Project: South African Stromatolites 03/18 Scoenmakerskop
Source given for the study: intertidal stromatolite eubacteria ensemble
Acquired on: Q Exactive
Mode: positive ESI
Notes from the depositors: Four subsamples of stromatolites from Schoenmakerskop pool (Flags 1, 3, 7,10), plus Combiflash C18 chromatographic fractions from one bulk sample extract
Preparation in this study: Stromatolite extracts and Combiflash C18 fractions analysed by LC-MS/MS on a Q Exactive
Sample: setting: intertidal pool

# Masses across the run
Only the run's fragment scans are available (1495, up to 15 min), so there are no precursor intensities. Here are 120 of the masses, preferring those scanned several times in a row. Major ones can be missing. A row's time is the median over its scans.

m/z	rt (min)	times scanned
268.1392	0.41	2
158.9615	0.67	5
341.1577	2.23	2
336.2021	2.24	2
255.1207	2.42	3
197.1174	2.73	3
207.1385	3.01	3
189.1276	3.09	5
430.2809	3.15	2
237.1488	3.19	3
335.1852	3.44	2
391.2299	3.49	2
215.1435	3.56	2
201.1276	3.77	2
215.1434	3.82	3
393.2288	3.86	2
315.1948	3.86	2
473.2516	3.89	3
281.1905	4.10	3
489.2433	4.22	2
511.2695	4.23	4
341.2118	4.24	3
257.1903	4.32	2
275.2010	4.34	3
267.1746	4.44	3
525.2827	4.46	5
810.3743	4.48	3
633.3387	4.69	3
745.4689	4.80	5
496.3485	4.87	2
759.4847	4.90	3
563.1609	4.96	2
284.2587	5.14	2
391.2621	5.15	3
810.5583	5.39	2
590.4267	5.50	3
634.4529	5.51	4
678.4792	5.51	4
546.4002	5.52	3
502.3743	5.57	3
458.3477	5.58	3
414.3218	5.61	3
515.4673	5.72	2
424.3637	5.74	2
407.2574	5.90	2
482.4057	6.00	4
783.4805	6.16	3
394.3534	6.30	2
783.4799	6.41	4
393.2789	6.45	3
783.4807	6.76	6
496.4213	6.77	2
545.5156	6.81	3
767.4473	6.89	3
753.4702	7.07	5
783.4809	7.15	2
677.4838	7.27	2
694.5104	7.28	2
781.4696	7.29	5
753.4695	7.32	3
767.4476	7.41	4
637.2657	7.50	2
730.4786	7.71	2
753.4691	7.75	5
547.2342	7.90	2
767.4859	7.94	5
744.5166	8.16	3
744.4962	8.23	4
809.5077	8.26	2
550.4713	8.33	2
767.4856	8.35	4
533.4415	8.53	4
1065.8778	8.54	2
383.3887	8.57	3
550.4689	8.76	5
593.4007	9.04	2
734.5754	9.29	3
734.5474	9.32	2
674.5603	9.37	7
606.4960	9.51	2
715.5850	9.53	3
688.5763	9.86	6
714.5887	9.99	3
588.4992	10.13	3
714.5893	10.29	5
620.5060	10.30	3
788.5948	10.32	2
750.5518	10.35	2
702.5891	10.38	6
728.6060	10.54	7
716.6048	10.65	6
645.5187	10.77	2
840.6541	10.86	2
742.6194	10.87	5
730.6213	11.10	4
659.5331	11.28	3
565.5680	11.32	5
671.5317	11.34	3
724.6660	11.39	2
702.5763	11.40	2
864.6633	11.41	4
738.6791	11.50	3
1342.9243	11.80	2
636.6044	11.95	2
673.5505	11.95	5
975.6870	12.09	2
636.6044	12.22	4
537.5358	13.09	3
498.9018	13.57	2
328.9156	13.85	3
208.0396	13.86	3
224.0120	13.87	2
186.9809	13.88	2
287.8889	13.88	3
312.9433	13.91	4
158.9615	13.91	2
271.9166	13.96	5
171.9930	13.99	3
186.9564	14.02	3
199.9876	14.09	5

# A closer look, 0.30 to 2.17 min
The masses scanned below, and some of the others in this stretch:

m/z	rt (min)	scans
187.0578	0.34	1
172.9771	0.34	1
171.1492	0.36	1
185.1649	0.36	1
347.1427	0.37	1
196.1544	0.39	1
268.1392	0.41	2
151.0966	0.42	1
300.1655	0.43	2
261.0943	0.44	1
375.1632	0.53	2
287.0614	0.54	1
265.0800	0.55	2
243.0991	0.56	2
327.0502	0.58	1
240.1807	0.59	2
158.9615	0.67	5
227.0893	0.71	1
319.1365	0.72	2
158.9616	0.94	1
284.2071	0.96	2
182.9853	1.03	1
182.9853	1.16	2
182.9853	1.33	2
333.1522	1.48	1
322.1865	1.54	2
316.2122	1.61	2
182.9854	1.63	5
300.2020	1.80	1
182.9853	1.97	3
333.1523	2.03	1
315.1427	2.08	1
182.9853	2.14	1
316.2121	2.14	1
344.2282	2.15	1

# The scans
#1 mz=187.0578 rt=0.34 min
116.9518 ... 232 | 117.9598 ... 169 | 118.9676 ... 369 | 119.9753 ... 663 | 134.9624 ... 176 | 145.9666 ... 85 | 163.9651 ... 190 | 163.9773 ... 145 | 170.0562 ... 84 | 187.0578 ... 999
Reads as inorganic or metal-containing ion. Confidence 0.80.

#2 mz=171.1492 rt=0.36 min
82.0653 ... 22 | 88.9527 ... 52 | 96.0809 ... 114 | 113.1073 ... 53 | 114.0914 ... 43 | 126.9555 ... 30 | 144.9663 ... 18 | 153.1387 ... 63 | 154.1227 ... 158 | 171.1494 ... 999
Likely formula C9H18N2O ([M+H]+, ion C9H19N2O+). Confidence 0.86.
Peaks:
- 82.0653 = C5H8N+ loss of C4H11NO
- 96.0809 = C6H10N+ loss of C3H9NO
- 113.1073 = C6H13N2+ loss of C3H6O
- 114.0914 = C6H12NO+ loss of C3H7N
- 153.1387 = C9H17N2+ loss of H2O
- 154.1227 = C9H16NO+ loss of NH3
- 171.1494 = precursor

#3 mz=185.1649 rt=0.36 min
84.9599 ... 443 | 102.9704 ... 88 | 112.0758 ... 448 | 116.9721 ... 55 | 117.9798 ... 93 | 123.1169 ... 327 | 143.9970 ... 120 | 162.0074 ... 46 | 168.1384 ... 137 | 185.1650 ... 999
The ion is C10H21N2O+. Confidence 0.96.
Peaks:
- 112.0758 = C6H10NO+ loss of C4H11N
- 123.1169 = C9H15+ loss of CH6N2O
- 168.1384 = C10H18NO+ loss of NH3
- 185.1650 = precursor

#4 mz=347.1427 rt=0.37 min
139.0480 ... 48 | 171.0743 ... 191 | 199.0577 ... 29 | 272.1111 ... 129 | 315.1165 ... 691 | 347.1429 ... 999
Losses from the precursor: CH4O to 315.1165, C2H5NO2 to 272.1111. Formula candidates: C12H24N2NaO8+ 0.74. The first would be C12H24N2O8 as [M+Na]+. If C12H24N2NaO8+: assigned product ions: 315.1165 C11H20N2NaO7+, 272.1111 C10H19NNaO6+, 199.0577 C7H12NaO5+, 171.0743 C5H12N2NaO3+, 139.0480 C4H8N2NaO2+.

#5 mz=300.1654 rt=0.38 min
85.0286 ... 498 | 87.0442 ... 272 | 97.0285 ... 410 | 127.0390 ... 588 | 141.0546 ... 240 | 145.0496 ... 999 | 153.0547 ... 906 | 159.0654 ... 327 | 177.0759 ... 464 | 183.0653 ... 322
Low-mass fragments fit 97.0285 C5H5O2+, 87.0442 C4H7O2+, 85.0286 C4H5O2+.

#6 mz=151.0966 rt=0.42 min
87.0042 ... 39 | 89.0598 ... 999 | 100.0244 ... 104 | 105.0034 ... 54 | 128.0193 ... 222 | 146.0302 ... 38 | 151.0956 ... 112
Likely Triethylene glycol, OCCOCCOCCO (C6H14O4, [M+H]+). Confidence 0.80. Likely class: Organooxygen compounds.
Candidates for C6H14O4 [M+H]+, with the chance of each:
- Triethylene glycol, OCCOCCOCCO, p=0.80
- not listed, p=0.20
Peaks:
- 89.0598 = C4H9O2+ loss of C2H6O2
- 151.0956 = precursor

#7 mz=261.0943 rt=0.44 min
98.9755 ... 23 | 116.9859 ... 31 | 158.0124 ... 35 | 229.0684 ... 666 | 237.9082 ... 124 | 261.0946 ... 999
Likely formula C9H18O7 ([M+Na]+, ion C9H18NaO7+). A better scan would help confirm this. Confidence 0.84.
Peaks:
- 229.0684 = C8H14NaO6+ loss of CH4O
- 261.0946 = precursor

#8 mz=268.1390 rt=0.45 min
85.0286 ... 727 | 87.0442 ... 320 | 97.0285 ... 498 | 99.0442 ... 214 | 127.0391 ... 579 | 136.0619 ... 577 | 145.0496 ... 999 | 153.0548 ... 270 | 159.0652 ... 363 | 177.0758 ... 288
Likely formula C10H18O7 ([M+NH4]+, ion C10H22NO7+). Confidence 0.92. Likely class: Organooxygen compounds.
Peaks:
- 85.0286 = C4H5O2+
- 87.0442 = C4H7O2+
- 97.0285 = C5H5O2+
- 99.0442 = C5H7O2+
- 127.0391 = C6H7O3+
- 145.0496 = C6H9O4+
- 153.0548 = C8H9O3+
- 159.0652 = C7H11O4+
- 177.0758 = C7H13O5+ loss of C3H9NO2

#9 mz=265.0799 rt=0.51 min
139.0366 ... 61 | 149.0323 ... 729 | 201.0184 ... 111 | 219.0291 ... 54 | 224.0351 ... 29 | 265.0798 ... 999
[M+Na]+ of C10H14N2O5; a weak lead is Thymidine, Cc1cn(C2CC(O)C(CO)O2)c(=O)[nH]c1=O or something close to it. Confidence 0.63. Likely class: Pyrimidine nucleosides.
Candidates for C10H14N2O5 [M+Na]+, with the chance of each:
- Thymidine, Cc1cn(C2CC(O)C(CO)O2)c(=O)[nH]c1=O, p=0.31
- not listed, p=0.69
Peaks:
- 139.0366 = C5H8NaO3+
- 149.0323 = C5H6N2NaO2+
- 265.0798 = precursor

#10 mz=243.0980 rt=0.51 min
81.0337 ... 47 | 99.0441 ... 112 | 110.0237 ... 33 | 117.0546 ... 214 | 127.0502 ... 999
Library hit: Thymidine; C10H14N2O5; [M+H]+; Cc1cn(C2CC(O)C(CO)O2)c(=O)[nH]c1=O. Belongs to Nucleosides, nucleotides, and analogues / Pyrimidine nucleosides.
Peaks:
- 81.0337 = C5H5O+
- 99.0441 = C5H7O2+
- 110.0237 = C5H4NO2+
- 117.0546 = C5H9O3+
- 127.0502 = C5H7N2O2+

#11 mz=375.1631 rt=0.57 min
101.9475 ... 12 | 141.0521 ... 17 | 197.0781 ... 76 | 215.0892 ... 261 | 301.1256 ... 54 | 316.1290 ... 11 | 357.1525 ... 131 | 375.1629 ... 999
Likely formula C15H28O9 ([M+Na]+, ion C15H28NaO9+). Confidence 0.97.
Peaks:
- 141.0521 = C5H10NaO3+
- 197.0781 = C8H14NaO4+
- 215.0892 = C8H16NaO5+
- 301.1256 = C12H22NaO7+ loss of C3H6O2
- 357.1525 = C15H26NaO8+ loss of H2O
- 375.1629 = precursor

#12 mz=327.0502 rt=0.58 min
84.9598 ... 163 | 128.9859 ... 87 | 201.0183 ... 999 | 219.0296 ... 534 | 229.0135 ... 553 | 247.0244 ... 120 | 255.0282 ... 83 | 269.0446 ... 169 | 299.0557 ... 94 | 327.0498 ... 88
Reads as metal adduct ion. Confidence 0.68.

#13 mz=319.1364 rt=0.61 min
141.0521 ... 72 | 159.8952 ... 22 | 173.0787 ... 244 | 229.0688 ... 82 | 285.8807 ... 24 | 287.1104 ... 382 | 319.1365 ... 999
Likely formula C12H24O8 ([M+Na]+, ion C12H24NaO8+). Confidence 0.99.
Peaks:
- 141.0521 = C5H10NaO3+
- 173.0787 = C6H14NaO4+
- 229.0688 = C8H14NaO6+ loss of C4H10O2
- 287.1104 = C11H20NaO7+ loss of CH4O
- 319.1365 = precursor

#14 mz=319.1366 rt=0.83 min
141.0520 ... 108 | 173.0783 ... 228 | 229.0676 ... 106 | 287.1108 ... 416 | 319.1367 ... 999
Likely formula C12H24O8 ([M+Na]+, ion C12H24NaO8+). Confidence 0.99.
Peaks:
- 141.0520 = C5H10NaO3+
- 173.0783 = C6H14NaO4+
- 229.0676 = C8H14NaO6+ loss of C4H10O2
- 287.1108 = C11H20NaO7+ loss of CH4O
- 319.1367 = precursor

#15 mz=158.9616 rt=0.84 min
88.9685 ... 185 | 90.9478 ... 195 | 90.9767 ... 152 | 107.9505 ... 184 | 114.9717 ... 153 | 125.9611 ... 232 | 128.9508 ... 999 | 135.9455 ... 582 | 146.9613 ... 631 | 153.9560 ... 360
Reads as salt cluster ion. Confidence 0.80.

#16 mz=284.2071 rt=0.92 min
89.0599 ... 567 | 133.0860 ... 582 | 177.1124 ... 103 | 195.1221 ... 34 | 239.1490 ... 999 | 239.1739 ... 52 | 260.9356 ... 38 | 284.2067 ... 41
Likely formula C12H26O6 ([M+NH4]+, ion C12H30NO6+). Confidence 0.92. Likely class: Organooxygen compounds.
Candidates for C12H26O6 [M+NH4]+, with the chance of each:
- 3,6,9,12,15-Pentaoxaheptadecan-1-ol, CCOCCOCCOCCOCCOCCO, p=0.51
- not listed, p=0.49
Peaks:
- 89.0599 = C4H9O2+
- 133.0860 = C6H13O3+
- 239.1490 = C10H23O6+ loss of C2H7N
- 284.2067 = precursor

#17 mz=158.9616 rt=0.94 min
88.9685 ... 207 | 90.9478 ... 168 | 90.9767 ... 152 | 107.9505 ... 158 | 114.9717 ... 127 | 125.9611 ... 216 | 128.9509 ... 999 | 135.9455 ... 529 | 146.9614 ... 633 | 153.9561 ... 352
Reads as salt cluster ion. Confidence 0.80.

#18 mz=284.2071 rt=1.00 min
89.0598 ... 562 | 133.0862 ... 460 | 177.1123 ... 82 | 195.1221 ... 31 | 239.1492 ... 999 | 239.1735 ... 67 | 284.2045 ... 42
Likely formula C12H26O6 ([M+NH4]+, ion C12H30NO6+). Confidence 0.92. Likely class: Organooxygen compounds.
Candidates for C12H26O6 [M+NH4]+, with the chance of each:
- 3,6,9,12,15-Pentaoxaheptadecan-1-ol, CCOCCOCCOCCOCCOCCO, p=0.51
- not listed, p=0.49
Peaks:
- 89.0598 = C4H9O2+
- 133.0862 = C6H13O3+
- 239.1492 = C10H23O6+ loss of C2H7N
- 284.2045 = precursor

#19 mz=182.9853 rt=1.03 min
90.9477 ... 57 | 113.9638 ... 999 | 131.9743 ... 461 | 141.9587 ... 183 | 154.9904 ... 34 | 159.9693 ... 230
Reads as inorganic or metal-containing ion. Confidence 0.80.

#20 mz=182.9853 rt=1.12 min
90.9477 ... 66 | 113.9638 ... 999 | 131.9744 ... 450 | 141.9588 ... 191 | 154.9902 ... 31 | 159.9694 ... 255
Reads as inorganic or metal-containing ion. Confidence 0.80.

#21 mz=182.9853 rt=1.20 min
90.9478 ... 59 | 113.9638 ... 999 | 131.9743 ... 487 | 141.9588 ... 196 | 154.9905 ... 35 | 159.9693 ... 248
Reads as inorganic or metal-containing ion. Confidence 0.80.

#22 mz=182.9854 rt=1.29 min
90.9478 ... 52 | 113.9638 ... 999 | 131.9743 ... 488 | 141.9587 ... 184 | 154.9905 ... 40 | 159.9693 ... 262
Reads as inorganic or metal-containing ion. Confidence 0.80.

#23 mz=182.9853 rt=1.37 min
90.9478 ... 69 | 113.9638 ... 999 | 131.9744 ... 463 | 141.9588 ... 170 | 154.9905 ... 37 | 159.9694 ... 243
Reads as inorganic or metal-containing ion. Confidence 0.80.

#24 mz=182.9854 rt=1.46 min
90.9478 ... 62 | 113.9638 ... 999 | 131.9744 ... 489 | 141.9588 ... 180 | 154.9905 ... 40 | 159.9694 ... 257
Reads as inorganic or metal-containing ion. Confidence 0.80.

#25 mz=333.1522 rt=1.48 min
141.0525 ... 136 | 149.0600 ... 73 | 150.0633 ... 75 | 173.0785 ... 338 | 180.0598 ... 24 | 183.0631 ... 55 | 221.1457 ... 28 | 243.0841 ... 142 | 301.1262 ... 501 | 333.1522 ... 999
Likely formula C13H26O8 ([M+Na]+, ion C13H26NaO8+). Confidence 0.91.
Peaks:
- 141.0525 = C5H10NaO3+
- 149.0600 = C9H9O2+
- 173.0785 = C6H14NaO4+
- 183.0631 = C7H12NaO4+
- 243.0841 = C9H16NaO6+ loss of C4H10O2
- 301.1262 = C12H22NaO7+ loss of CH4O
- 333.1522 = precursor

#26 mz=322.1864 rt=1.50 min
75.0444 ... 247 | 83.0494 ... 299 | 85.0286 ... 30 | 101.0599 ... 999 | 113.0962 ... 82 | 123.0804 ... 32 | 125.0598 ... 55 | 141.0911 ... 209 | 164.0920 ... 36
Likely formula C14H24O7 ([M+NH4]+, ion C14H28NO7+). Confidence 0.97.
Peaks:
- 75.0444 = C3H7O2+
- 83.0494 = C5H7O+
- 101.0599 = C5H9O2+
- 113.0962 = C7H13O+
- 125.0598 = C7H9O2+
- 141.0911 = C8H13O2+

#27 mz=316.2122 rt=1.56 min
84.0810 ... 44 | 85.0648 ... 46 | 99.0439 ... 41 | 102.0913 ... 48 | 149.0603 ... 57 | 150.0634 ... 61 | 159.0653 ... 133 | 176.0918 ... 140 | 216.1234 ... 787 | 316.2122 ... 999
Tentatively COC(=O)CCC(=O)OCCN1C(C)(C)CC(O)CC1(C)C (C16H29NO5, [M+H]+). Confidence 0.64.
Candidates for C16H29NO5 [M+H]+, with the chance of each:
- COC(=O)CCC(=O)OCCN1C(C)(C)CC(O)CC1(C)C, p=0.64
- C=C(CC(=O)OC)OOCCN1C(C)(C)CC(O)CC1(C)C, p=0.06
- COC(=O)CCC(=O)OCCN1C(C)(C)CCC(O)C1(C)C, p=0.03
- not listed, p=0.27
Peaks:
- 84.0810 = C5H10N+
- 85.0648 = C5H9O+
- 99.0439 = C5H7O2+
- 102.0913 = C5H12NO+
- 149.0603 = C9H9O2+
- 159.0653 = C7H11O4+
- 176.0918 = C7H14NO4+
- 216.1234 = C10H18NO4+
- 316.2122 = precursor

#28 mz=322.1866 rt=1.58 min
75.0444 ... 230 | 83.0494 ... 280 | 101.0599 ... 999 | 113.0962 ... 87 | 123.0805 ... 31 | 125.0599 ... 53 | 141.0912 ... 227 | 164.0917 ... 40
The ion is C14H28NO7+. Confidence 1.00.
Peaks:
- 75.0444 = C3H7O2+
- 83.0494 = C5H7O+
- 101.0599 = C5H9O2+
- 113.0962 = C7H13O+
- 125.0599 = C7H9O2+
- 141.0912 = C8H13O2+
- 164.0917 = C6H14NO4+

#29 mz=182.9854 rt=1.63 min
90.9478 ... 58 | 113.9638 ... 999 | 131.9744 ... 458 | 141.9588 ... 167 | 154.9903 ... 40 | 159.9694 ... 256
Reads as inorganic or metal-containing ion. Confidence 0.80.

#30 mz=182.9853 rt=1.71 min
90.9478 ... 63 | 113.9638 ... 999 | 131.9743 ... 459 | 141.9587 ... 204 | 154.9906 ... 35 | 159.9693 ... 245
Reads as inorganic or metal-containing ion. Confidence 0.80.

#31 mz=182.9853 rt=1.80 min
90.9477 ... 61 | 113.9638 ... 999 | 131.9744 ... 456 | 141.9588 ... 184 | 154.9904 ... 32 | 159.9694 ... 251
Reads as inorganic or metal-containing ion. Confidence 0.80.

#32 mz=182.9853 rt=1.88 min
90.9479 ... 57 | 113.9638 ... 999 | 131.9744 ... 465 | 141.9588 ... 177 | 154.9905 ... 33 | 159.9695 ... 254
Reads as inorganic or metal-containing ion. Confidence 0.80.

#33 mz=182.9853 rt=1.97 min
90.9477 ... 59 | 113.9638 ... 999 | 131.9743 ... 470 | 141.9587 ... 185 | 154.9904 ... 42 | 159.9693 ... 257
Reads as inorganic or metal-containing ion. Confidence 0.80.

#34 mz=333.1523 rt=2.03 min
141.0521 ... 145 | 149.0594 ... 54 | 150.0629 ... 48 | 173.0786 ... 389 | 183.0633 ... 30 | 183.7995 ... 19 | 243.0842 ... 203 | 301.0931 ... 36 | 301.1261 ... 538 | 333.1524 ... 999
Likely formula C13H26O8 ([M+Na]+, ion C13H26NaO8+). Confidence 0.91.
Peaks:
- 141.0521 = C5H10NaO3+
- 149.0594 = C9H9O2+
- 173.0786 = C6H14NaO4+
- 183.0633 = C7H12NaO4+
- 243.0842 = C9H16NaO6+ loss of C4H10O2
- 301.1261 = C12H22NaO7+ loss of CH4O
- 333.1524 = precursor

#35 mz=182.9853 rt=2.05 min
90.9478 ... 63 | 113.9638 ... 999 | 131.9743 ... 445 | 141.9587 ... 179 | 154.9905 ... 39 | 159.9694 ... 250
Reads as inorganic or metal-containing ion. Confidence 0.80.

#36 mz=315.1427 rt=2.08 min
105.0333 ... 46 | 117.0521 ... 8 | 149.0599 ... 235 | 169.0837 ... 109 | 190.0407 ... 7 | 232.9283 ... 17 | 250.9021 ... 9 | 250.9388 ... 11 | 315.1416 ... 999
Best ion formula, uncertain: C13H24NaO7+. Another ion of the same compound would help confirm this. Confidence 0.69.
Peaks:
- 105.0333 = C7H5O+
- 149.0599 = C9H9O2+
- 169.0837 = C7H14NaO3+
- 315.1416 = precursor

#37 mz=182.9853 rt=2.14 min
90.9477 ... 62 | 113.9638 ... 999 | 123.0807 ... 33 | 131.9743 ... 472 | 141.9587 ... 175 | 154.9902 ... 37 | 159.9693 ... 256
Reads as inorganic or metal-containing ion. Confidence 0.80.

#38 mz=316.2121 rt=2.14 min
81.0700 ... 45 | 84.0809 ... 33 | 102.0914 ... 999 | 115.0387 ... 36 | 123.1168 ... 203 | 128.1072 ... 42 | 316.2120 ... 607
Likely formula C16H29NO5 ([M+H]+, ion C16H30NO5+). Confidence 0.91. Likely class: Fatty Acyls.
Candidates for C16H29NO5 [M+H]+, with the chance of each:
- COC(=O)CCC(=O)OCCN1C(C)(C)CC(O)CC1(C)C, p=0.11
- CC1(C)CC(OC(=O)CCCC(=O)O)CC(C)(C)N1CCO (in silico), p=0.03
- COC(=O)CCC(=O)OC1CC(C)(C)N(CCO)C(C)(C)C1 (in silico), p=0.03
- not listed, p=0.83
Peaks:
- 81.0700 = C6H9+
- 102.0914 = C5H12NO+
- 123.1168 = C9H15+
- 128.1072 = C7H14NO+
- 316.2120 = precursor

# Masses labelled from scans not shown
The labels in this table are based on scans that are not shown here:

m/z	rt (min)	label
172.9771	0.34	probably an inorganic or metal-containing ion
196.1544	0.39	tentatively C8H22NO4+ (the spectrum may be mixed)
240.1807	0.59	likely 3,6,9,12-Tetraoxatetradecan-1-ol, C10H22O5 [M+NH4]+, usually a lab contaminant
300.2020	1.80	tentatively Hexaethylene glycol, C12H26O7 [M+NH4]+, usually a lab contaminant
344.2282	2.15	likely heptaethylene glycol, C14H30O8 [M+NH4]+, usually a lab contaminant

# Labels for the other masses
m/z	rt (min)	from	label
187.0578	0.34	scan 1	probably an inorganic or metal-containing ion
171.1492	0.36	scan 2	probably C9H18N2O [M+H]+
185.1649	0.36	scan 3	C10H21N2O+
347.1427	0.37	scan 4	unassigned
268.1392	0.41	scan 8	probably C10H18O7 [M+NH4]+
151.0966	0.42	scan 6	likely Triethylene glycol, C6H14O4 [M+H]+, usually a lab contaminant
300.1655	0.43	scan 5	unassigned
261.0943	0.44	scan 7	probably C9H18O7 [M+Na]+
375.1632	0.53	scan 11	probably C15H28O9 [M+Na]+
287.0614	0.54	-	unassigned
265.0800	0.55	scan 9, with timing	probably [M+Na]+ of the molecule that gives 243.0991 (putatively Thymidine)
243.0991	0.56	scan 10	putatively Thymidine, C10H14N2O5 [M+H]+
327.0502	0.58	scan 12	probably a metal adduct ion
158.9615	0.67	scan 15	probably a salt cluster ion
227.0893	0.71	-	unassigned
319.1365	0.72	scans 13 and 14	probably C12H24O8 [M+Na]+
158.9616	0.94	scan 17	probably a salt cluster ion
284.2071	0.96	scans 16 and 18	probably C12H26O6 [M+NH4]+
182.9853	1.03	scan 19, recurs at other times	probably an inorganic or metal-containing ion (perhaps background, or a peak's tail)
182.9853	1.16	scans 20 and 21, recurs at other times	probably an inorganic or metal-containing ion (perhaps background, or a peak's tail)
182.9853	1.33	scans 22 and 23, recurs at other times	probably an inorganic or metal-containing ion (perhaps background, or a peak's tail)
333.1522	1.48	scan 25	probably C13H26O8 [M+Na]+
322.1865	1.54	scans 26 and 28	probably C14H24O7 [M+NH4]+
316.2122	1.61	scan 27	tentatively COC(=O)CCC(=O)OCCN1C(C)(C)CC(O)CC1(C)C, C16H29NO5 [M+H]+, usually a lab contaminant
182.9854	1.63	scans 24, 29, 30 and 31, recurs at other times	probably an inorganic or metal-containing ion (perhaps background, or a peak's tail)
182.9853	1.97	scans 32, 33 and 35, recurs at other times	probably an inorganic or metal-containing ion (perhaps background, or a peak's tail)
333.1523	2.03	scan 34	probably C13H26O8 [M+Na]+
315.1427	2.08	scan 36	tentatively C13H24NaO7+
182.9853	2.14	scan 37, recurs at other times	probably an inorganic or metal-containing ion (perhaps background, or a peak's tail)
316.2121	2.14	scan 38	probably C16H29NO5 [M+H]+

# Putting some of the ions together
- At 0.56 min, 2 masses probably come from one molecule, putatively Thymidine (C10H14N2O5): 243.0991 [M+H]+ and 265.0800 [M+Na]+.